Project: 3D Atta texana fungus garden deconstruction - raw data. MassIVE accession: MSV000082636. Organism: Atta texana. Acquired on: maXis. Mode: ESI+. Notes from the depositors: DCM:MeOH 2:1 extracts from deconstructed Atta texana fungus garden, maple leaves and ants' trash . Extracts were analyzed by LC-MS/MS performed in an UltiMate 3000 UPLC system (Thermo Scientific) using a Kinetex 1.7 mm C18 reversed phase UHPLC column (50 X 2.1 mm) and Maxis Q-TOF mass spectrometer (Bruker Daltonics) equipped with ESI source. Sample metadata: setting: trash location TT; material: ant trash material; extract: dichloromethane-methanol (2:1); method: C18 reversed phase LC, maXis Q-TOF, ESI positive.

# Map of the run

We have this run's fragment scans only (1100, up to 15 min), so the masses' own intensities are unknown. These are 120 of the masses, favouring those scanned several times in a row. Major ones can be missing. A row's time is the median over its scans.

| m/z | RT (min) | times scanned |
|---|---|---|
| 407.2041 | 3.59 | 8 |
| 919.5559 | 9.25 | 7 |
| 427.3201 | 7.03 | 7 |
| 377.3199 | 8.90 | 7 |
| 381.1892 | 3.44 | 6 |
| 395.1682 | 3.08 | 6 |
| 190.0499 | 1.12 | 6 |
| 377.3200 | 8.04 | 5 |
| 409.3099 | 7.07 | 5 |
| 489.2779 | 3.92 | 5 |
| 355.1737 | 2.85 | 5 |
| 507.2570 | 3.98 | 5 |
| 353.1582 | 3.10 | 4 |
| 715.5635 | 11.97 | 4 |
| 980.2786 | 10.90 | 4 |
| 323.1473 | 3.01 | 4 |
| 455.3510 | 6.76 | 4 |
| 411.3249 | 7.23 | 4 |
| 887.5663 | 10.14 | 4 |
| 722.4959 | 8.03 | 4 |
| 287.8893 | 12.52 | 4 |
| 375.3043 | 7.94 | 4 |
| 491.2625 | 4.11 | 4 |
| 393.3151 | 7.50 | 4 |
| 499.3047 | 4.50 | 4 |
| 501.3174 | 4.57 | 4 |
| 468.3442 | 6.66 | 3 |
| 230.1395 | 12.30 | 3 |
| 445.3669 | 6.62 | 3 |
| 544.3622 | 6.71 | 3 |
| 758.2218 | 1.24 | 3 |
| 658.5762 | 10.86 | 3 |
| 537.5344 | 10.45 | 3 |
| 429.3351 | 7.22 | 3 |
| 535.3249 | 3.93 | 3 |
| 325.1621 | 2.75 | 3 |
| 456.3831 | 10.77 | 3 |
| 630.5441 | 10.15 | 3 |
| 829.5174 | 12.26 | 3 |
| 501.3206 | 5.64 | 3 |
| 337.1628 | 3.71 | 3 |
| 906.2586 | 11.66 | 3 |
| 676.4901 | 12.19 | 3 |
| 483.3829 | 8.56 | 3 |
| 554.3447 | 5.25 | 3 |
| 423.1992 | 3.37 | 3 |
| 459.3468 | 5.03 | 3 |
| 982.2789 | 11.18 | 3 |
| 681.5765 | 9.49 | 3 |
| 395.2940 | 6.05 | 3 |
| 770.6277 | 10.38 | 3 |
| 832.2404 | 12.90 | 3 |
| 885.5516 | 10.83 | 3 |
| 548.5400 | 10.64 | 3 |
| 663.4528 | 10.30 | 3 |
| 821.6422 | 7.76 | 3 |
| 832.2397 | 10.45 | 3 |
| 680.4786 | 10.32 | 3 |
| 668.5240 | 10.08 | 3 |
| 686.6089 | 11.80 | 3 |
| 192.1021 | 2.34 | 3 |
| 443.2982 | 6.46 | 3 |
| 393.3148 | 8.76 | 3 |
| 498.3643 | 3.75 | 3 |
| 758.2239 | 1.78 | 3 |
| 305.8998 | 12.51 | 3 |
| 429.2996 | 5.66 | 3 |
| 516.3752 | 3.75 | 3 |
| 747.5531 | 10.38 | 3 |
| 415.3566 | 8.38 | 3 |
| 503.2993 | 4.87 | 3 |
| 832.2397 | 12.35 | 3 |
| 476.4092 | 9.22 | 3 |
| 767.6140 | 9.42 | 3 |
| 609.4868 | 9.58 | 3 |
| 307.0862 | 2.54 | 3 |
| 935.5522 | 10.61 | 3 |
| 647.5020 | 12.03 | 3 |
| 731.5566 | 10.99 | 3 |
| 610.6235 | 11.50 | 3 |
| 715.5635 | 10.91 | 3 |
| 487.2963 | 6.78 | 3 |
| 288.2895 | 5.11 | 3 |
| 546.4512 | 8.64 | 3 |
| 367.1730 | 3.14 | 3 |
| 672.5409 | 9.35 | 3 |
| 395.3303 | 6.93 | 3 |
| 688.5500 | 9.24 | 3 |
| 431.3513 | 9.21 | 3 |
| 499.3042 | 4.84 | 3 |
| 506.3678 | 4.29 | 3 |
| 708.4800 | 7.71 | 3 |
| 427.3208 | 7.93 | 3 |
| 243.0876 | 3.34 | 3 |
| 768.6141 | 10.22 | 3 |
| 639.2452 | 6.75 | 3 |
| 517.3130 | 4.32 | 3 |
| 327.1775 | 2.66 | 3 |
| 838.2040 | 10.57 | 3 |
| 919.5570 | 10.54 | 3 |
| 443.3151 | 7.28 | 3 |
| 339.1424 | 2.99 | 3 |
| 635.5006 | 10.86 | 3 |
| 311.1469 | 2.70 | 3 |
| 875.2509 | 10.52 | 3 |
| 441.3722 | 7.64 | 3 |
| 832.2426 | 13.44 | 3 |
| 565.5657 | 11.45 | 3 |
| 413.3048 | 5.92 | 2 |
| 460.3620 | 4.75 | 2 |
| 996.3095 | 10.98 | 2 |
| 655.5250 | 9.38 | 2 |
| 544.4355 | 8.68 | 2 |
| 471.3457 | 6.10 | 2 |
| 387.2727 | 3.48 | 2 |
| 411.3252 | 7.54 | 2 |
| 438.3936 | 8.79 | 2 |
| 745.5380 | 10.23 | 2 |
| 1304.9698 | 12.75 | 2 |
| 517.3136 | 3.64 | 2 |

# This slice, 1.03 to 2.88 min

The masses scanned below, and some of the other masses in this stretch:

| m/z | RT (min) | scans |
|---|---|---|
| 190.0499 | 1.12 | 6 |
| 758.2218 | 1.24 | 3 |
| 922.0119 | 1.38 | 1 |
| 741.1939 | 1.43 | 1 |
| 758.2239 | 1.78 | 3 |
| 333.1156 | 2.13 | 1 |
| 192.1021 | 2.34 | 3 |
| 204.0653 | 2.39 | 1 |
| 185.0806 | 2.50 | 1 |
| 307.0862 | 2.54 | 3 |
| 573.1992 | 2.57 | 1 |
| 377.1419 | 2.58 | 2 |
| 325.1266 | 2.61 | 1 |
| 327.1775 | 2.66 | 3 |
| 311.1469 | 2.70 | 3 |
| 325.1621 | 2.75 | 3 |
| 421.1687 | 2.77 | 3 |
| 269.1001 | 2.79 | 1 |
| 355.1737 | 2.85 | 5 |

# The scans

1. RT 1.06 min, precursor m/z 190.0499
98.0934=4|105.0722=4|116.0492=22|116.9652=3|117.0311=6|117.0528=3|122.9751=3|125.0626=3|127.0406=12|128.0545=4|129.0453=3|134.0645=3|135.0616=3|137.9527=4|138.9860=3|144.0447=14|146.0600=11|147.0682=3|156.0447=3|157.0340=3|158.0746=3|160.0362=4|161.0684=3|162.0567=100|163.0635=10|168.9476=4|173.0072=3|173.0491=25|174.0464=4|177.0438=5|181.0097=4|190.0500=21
C10H8NO3+; most likely C10H7NO3 as [M+H]+. No structure assigned.

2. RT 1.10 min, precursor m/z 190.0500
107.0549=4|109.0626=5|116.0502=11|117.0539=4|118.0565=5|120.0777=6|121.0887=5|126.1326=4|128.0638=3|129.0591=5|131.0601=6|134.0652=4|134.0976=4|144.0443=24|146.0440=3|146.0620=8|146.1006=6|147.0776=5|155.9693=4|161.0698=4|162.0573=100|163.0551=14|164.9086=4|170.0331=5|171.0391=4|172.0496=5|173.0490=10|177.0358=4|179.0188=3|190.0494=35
The ion is C10H8NO3+. This scan alone may not settle the call.

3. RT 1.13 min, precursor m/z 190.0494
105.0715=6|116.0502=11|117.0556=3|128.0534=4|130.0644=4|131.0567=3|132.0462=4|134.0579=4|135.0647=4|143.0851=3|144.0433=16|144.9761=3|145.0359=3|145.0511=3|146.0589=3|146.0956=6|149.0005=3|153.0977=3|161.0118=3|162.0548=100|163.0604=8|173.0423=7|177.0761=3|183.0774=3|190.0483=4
C10H8NO3+; most likely C10H7NO3 as [M+H]+. No structure assigned. This scan alone may not settle the call.
Annotated peaks: m/z 116.0502 C8H6N+ (loss of C2H2O3); m/z 144.0433 C9H6NO+ (loss of CH2O2); m/z 162.0548 C9H8NO2+ (loss of CO); m/z 190.0483 precursor
Ranked candidates for C10H7NO3 [M+H]+: 8-hydroxy-2-quinolinecarboxylic acid, O=C(O)c1ccc2cccc(O)c2n1 (13%); Kynurenic acid, O=C(O)c1cc(=O)c2ccccc2[nH]1 (7%); not listed (80%)

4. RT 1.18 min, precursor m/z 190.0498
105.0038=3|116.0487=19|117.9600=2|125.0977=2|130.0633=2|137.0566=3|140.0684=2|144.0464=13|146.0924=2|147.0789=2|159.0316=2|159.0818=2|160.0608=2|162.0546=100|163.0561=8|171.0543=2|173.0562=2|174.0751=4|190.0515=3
Tentatively Kynurenic acid, O=C(O)c1cc(=O)c2ccccc2[nH]1 (C10H7NO3, [M+H]+). This scan alone may not settle the call.
Annotated peaks: m/z 116.0487 C8H6N+ (loss of C2H2O3); m/z 162.0546 C9H8NO2+ (loss of CO); m/z 190.0515 precursor
Ranked candidates for C10H7NO3 [M+H]+: Kynurenic acid, O=C(O)c1cc(=O)c2ccccc2[nH]1 (57%); not listed (43%)

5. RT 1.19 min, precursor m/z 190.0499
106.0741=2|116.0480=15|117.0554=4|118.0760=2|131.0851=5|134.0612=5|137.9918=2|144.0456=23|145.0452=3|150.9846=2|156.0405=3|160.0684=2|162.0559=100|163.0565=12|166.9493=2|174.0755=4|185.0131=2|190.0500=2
The ion is C10H8NO3+. This scan alone may not settle the call.

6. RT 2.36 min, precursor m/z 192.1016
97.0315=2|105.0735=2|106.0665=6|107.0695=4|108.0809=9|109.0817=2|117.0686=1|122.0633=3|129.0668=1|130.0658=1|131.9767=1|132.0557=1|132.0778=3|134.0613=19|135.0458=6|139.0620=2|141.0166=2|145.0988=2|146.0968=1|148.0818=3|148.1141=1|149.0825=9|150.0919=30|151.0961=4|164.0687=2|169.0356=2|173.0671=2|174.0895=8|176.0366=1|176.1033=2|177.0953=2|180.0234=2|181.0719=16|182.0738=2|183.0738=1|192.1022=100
The ion is C11H14NO2+. This scan alone may not settle the call.

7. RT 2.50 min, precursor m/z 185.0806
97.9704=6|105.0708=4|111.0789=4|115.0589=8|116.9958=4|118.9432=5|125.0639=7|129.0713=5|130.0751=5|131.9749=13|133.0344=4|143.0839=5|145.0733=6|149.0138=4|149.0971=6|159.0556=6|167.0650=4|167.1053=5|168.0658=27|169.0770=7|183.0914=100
Ion formula probably C9H13O4+. The call may need more than this one scan. Some main peaks are unassigned, so the spectrum may be mixed.

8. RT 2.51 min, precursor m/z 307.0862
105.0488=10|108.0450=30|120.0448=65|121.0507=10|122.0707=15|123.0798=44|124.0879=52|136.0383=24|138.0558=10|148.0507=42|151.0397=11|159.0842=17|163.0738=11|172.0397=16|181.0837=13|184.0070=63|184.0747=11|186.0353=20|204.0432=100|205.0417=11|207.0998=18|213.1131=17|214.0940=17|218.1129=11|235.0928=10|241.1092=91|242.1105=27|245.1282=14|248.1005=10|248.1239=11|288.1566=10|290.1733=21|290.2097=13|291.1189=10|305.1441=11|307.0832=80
Fragments with one fitting formula: 122.0707 C6H8N3+, 108.0450 C6H6NO+. Candidate ion formulas, none certain: C13H15N4O3S+ 0.15. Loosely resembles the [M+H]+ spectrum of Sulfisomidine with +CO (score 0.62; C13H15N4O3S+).

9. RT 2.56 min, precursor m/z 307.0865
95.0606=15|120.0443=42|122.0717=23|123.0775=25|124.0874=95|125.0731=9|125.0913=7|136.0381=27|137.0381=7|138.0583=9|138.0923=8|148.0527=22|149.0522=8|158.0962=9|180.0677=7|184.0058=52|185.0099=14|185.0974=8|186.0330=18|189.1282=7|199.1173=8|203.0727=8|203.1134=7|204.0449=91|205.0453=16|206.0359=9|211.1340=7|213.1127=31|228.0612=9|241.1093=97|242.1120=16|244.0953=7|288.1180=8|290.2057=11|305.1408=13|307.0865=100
Tentatively Cc1cc(C)nc(NS(=O)(=O)c2ccc(NC=O)cc2)n1 (C13H14N4O3S, [M+H]+). Class: Benzene and substituted derivatives.
Annotated peaks: m/z 95.0606 C5H7N2+; m/z 120.0443 C7H6NO+ (loss of C6H9N3O2S); m/z 122.0717 C6H8N3+ (loss of C7H7NO3S); m/z 124.0874 C6H10N3+ (loss of C7H5NO3S); m/z 136.0381 C5H4N4O+•; m/z 148.0527 C9H8O2+•; m/z 158.0962 C11H12N+ (loss of C2H3N3O3S); m/z 184.0058 C7H6NO3S+ (loss of C6H9N3); m/z 186.0330 C6H8N3O2S+ (loss of C7H7NO); m/z 213.1127 C12H13N4+ (loss of CH2O3S); m/z 241.1093 C13H13N4O+ (loss of H2O2S); m/z 307.0865 precursor
Ranked candidates for C13H14N4O3S [M+H]+: Cc1cc(C)nc(NS(=O)(=O)c2ccc(NC=O)cc2)n1 (70%); not listed (30%)

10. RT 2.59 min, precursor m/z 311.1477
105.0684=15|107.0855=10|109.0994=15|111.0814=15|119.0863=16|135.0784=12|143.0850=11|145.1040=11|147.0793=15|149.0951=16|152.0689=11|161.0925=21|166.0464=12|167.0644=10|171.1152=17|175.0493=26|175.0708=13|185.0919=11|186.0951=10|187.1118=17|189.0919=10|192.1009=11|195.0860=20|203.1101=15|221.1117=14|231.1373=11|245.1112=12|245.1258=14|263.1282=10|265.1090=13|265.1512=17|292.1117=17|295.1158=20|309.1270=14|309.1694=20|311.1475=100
Ion formula probably C16H23O6+. This scan alone may not settle the call.

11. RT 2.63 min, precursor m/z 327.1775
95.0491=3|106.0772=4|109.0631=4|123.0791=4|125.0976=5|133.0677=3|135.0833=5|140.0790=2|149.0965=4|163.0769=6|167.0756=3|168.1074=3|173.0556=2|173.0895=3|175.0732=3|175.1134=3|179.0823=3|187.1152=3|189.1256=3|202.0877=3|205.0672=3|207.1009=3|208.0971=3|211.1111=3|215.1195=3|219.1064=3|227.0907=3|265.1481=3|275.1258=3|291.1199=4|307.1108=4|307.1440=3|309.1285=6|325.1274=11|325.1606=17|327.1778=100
Ion formula probably C16H24N4NaO2+. This scan alone may not settle the call.

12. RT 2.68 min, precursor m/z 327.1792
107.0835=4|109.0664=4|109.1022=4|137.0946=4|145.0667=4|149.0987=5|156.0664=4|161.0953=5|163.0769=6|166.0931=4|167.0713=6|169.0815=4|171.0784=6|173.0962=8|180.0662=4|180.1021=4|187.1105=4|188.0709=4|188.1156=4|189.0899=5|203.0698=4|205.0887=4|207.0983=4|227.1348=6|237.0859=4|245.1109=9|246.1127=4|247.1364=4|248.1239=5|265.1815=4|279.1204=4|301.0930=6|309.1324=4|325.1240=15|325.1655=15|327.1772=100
Ion formula probably C16H24N4NaO2+. This scan alone may not settle the call.

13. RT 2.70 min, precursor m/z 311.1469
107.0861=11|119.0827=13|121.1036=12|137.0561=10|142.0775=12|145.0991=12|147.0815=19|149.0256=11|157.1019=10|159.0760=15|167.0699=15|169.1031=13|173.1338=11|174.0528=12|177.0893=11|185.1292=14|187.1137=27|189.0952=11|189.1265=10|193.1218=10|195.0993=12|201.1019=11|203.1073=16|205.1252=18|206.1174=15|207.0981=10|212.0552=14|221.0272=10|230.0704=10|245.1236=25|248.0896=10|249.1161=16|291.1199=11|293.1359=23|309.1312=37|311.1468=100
Ion formula probably C16H23O6+. This scan alone may not settle the call.

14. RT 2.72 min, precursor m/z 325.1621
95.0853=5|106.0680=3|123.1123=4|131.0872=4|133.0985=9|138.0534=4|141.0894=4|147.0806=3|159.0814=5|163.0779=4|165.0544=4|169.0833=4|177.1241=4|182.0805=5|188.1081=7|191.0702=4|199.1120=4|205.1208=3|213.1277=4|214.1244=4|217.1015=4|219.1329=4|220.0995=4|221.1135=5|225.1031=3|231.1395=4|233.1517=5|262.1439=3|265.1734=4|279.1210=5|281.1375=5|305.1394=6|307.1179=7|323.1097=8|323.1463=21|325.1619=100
Ion formula probably C15H26NaO6+. This scan alone may not settle the call.

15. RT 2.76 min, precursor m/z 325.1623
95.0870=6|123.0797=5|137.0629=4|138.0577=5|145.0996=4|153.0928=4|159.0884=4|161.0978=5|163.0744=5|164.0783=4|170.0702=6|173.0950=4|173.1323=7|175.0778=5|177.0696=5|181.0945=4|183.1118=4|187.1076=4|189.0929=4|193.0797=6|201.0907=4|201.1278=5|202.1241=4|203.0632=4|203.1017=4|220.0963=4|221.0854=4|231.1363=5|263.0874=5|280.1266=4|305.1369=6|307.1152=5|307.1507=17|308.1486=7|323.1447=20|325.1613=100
Ion formula probably C15H26NaO6+. This scan alone may not settle the call.

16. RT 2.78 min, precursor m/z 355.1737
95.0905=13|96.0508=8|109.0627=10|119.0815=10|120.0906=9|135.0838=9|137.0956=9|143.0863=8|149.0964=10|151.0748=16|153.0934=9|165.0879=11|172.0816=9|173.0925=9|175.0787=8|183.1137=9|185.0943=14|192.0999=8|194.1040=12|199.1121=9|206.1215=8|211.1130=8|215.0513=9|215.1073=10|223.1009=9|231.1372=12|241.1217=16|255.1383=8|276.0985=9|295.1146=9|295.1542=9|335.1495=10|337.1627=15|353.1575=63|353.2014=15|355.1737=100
Mass differences fit H2O to 337.1627. Fragments with one fitting formula: 149.0964 C10H13O+, 119.0815 C4H11N2O2+.

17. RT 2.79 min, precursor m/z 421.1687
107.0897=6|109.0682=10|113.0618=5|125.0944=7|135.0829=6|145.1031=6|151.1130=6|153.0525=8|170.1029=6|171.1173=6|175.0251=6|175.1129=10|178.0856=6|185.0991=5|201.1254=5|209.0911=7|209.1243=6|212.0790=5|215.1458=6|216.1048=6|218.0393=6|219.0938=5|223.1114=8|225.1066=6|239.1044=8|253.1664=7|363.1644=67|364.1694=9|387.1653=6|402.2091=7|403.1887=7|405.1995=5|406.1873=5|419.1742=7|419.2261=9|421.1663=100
Fragments with one fitting formula: 171.1173 C13H15+, 170.1029 C6H12N5O+. Candidate ion formulas, none certain: C23H25N4O2S+ 0.14.

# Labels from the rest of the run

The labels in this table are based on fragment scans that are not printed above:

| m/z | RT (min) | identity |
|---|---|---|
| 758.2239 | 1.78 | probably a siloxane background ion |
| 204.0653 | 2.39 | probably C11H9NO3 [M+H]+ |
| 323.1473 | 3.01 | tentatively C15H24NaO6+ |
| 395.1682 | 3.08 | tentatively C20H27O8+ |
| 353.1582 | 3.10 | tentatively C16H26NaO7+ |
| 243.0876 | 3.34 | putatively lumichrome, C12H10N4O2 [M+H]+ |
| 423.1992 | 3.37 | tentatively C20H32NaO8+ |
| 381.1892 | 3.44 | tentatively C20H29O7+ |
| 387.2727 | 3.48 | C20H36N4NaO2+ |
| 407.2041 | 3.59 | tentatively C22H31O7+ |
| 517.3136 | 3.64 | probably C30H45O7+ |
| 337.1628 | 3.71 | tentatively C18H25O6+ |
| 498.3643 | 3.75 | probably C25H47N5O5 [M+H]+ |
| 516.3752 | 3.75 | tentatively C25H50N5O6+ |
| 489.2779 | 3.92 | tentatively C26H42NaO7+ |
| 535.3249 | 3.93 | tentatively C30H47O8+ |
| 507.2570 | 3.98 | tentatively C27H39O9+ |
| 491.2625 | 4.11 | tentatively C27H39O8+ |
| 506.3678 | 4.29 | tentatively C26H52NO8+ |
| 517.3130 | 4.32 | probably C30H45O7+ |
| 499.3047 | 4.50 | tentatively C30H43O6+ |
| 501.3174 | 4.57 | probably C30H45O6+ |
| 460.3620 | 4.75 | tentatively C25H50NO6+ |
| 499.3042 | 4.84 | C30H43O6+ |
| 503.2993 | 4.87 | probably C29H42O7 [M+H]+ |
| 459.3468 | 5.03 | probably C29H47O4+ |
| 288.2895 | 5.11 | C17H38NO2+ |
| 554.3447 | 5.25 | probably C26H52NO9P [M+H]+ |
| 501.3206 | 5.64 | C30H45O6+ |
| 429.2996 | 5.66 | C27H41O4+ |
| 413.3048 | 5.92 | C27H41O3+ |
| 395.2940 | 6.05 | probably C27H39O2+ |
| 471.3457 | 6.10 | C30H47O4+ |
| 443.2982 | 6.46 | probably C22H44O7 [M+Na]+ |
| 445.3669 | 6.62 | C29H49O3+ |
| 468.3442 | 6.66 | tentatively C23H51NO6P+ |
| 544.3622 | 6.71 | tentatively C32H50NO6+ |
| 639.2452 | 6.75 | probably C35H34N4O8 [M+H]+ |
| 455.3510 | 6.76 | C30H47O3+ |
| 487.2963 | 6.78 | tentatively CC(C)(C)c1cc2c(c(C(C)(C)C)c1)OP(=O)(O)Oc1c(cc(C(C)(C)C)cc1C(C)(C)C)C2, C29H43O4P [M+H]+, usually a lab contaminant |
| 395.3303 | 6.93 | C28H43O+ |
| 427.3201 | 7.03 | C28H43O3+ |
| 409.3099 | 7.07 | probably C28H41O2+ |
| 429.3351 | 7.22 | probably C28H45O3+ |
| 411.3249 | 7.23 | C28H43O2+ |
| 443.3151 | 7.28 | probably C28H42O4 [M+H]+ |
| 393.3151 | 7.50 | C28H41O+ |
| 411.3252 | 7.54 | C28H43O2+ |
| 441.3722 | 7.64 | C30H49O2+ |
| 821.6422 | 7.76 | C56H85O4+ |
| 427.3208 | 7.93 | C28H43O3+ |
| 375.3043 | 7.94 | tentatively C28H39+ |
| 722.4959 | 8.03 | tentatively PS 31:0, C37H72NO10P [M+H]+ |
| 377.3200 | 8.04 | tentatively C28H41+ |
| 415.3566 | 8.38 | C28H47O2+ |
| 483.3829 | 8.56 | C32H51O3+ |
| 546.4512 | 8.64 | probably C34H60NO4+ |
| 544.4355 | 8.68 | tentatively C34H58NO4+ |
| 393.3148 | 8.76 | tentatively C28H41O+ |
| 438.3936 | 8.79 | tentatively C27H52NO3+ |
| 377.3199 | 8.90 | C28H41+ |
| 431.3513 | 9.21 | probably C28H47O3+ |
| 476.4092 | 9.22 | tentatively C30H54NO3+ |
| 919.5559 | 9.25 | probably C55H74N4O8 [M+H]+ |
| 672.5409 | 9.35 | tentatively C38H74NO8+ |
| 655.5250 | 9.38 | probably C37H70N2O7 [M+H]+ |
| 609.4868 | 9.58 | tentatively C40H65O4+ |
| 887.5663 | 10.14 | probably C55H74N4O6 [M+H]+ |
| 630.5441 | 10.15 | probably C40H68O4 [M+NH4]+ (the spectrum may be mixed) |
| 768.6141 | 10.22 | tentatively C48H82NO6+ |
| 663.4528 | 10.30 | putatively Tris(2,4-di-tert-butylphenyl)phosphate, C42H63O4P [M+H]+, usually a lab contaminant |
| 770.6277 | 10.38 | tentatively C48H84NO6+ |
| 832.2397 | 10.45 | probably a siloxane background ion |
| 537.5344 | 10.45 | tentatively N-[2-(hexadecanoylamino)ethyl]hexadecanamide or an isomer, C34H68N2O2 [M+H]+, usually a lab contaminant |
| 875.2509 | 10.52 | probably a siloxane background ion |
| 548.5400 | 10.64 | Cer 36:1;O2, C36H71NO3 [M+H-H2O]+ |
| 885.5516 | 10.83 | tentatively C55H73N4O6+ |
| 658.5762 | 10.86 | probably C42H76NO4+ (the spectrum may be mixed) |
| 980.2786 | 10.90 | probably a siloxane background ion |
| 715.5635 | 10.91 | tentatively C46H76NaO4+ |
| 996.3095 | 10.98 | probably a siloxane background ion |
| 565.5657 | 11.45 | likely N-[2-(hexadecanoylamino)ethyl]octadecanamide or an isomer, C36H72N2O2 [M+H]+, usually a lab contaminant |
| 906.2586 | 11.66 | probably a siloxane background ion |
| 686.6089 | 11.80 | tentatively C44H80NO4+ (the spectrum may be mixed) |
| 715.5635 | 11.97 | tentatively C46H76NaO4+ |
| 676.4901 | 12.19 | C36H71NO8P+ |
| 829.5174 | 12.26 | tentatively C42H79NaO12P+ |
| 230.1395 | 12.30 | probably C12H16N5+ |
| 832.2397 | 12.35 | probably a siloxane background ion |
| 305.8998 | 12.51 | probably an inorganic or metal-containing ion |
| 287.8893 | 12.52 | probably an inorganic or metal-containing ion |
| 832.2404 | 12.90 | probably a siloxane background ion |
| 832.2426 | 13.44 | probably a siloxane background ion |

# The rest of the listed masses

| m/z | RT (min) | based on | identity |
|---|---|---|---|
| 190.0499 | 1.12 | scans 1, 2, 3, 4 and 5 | tentatively Kynurenic acid, C10H7NO3 [M+H]+ |
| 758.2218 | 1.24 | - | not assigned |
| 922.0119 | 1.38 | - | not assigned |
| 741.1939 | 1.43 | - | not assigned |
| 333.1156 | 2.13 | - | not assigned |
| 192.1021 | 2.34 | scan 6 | probably C11H14NO2+ |
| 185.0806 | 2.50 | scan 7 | tentatively C9H13O4+ (the spectrum may be mixed) |
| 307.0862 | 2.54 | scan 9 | tentatively Cc1cc(C)nc(NS(=O)(=O)c2ccc(NC=O)cc2)n1, C13H14N4O3S [M+H]+ |
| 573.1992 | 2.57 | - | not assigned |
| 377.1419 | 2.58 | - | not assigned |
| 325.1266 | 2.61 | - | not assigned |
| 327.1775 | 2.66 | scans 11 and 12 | tentatively C16H24N4NaO2+ |
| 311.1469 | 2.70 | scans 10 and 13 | tentatively C16H23O6+ |
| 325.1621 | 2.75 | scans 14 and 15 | tentatively C15H26NaO6+ |
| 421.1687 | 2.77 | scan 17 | not assigned |
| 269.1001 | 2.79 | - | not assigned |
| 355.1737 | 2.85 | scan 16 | not assigned |
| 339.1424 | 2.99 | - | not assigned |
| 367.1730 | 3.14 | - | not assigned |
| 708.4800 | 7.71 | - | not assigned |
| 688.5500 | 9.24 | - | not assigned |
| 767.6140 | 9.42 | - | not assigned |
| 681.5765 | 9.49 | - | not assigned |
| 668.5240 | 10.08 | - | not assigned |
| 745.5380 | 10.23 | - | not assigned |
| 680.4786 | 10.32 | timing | probably [M+NH4]+ of the molecule that gives 663.4528 (putatively Tris(2,4-di-tert-butylphenyl)phosphate), usually a lab contaminant |
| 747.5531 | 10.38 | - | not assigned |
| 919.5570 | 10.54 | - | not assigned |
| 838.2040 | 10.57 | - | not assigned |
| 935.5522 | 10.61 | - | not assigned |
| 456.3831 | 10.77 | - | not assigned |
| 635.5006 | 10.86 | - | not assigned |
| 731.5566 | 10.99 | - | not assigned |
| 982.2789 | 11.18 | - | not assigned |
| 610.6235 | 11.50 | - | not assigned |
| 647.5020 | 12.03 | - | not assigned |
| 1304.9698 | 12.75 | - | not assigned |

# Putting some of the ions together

- At 10.30 min, 2 masses probably come from one molecule, putatively Tris(2,4-di-tert-butylphenyl)phosphate (C42H63O4P), usually a lab contaminant: 663.4528 [M+H]+ and 680.4786 [M+NH4]+.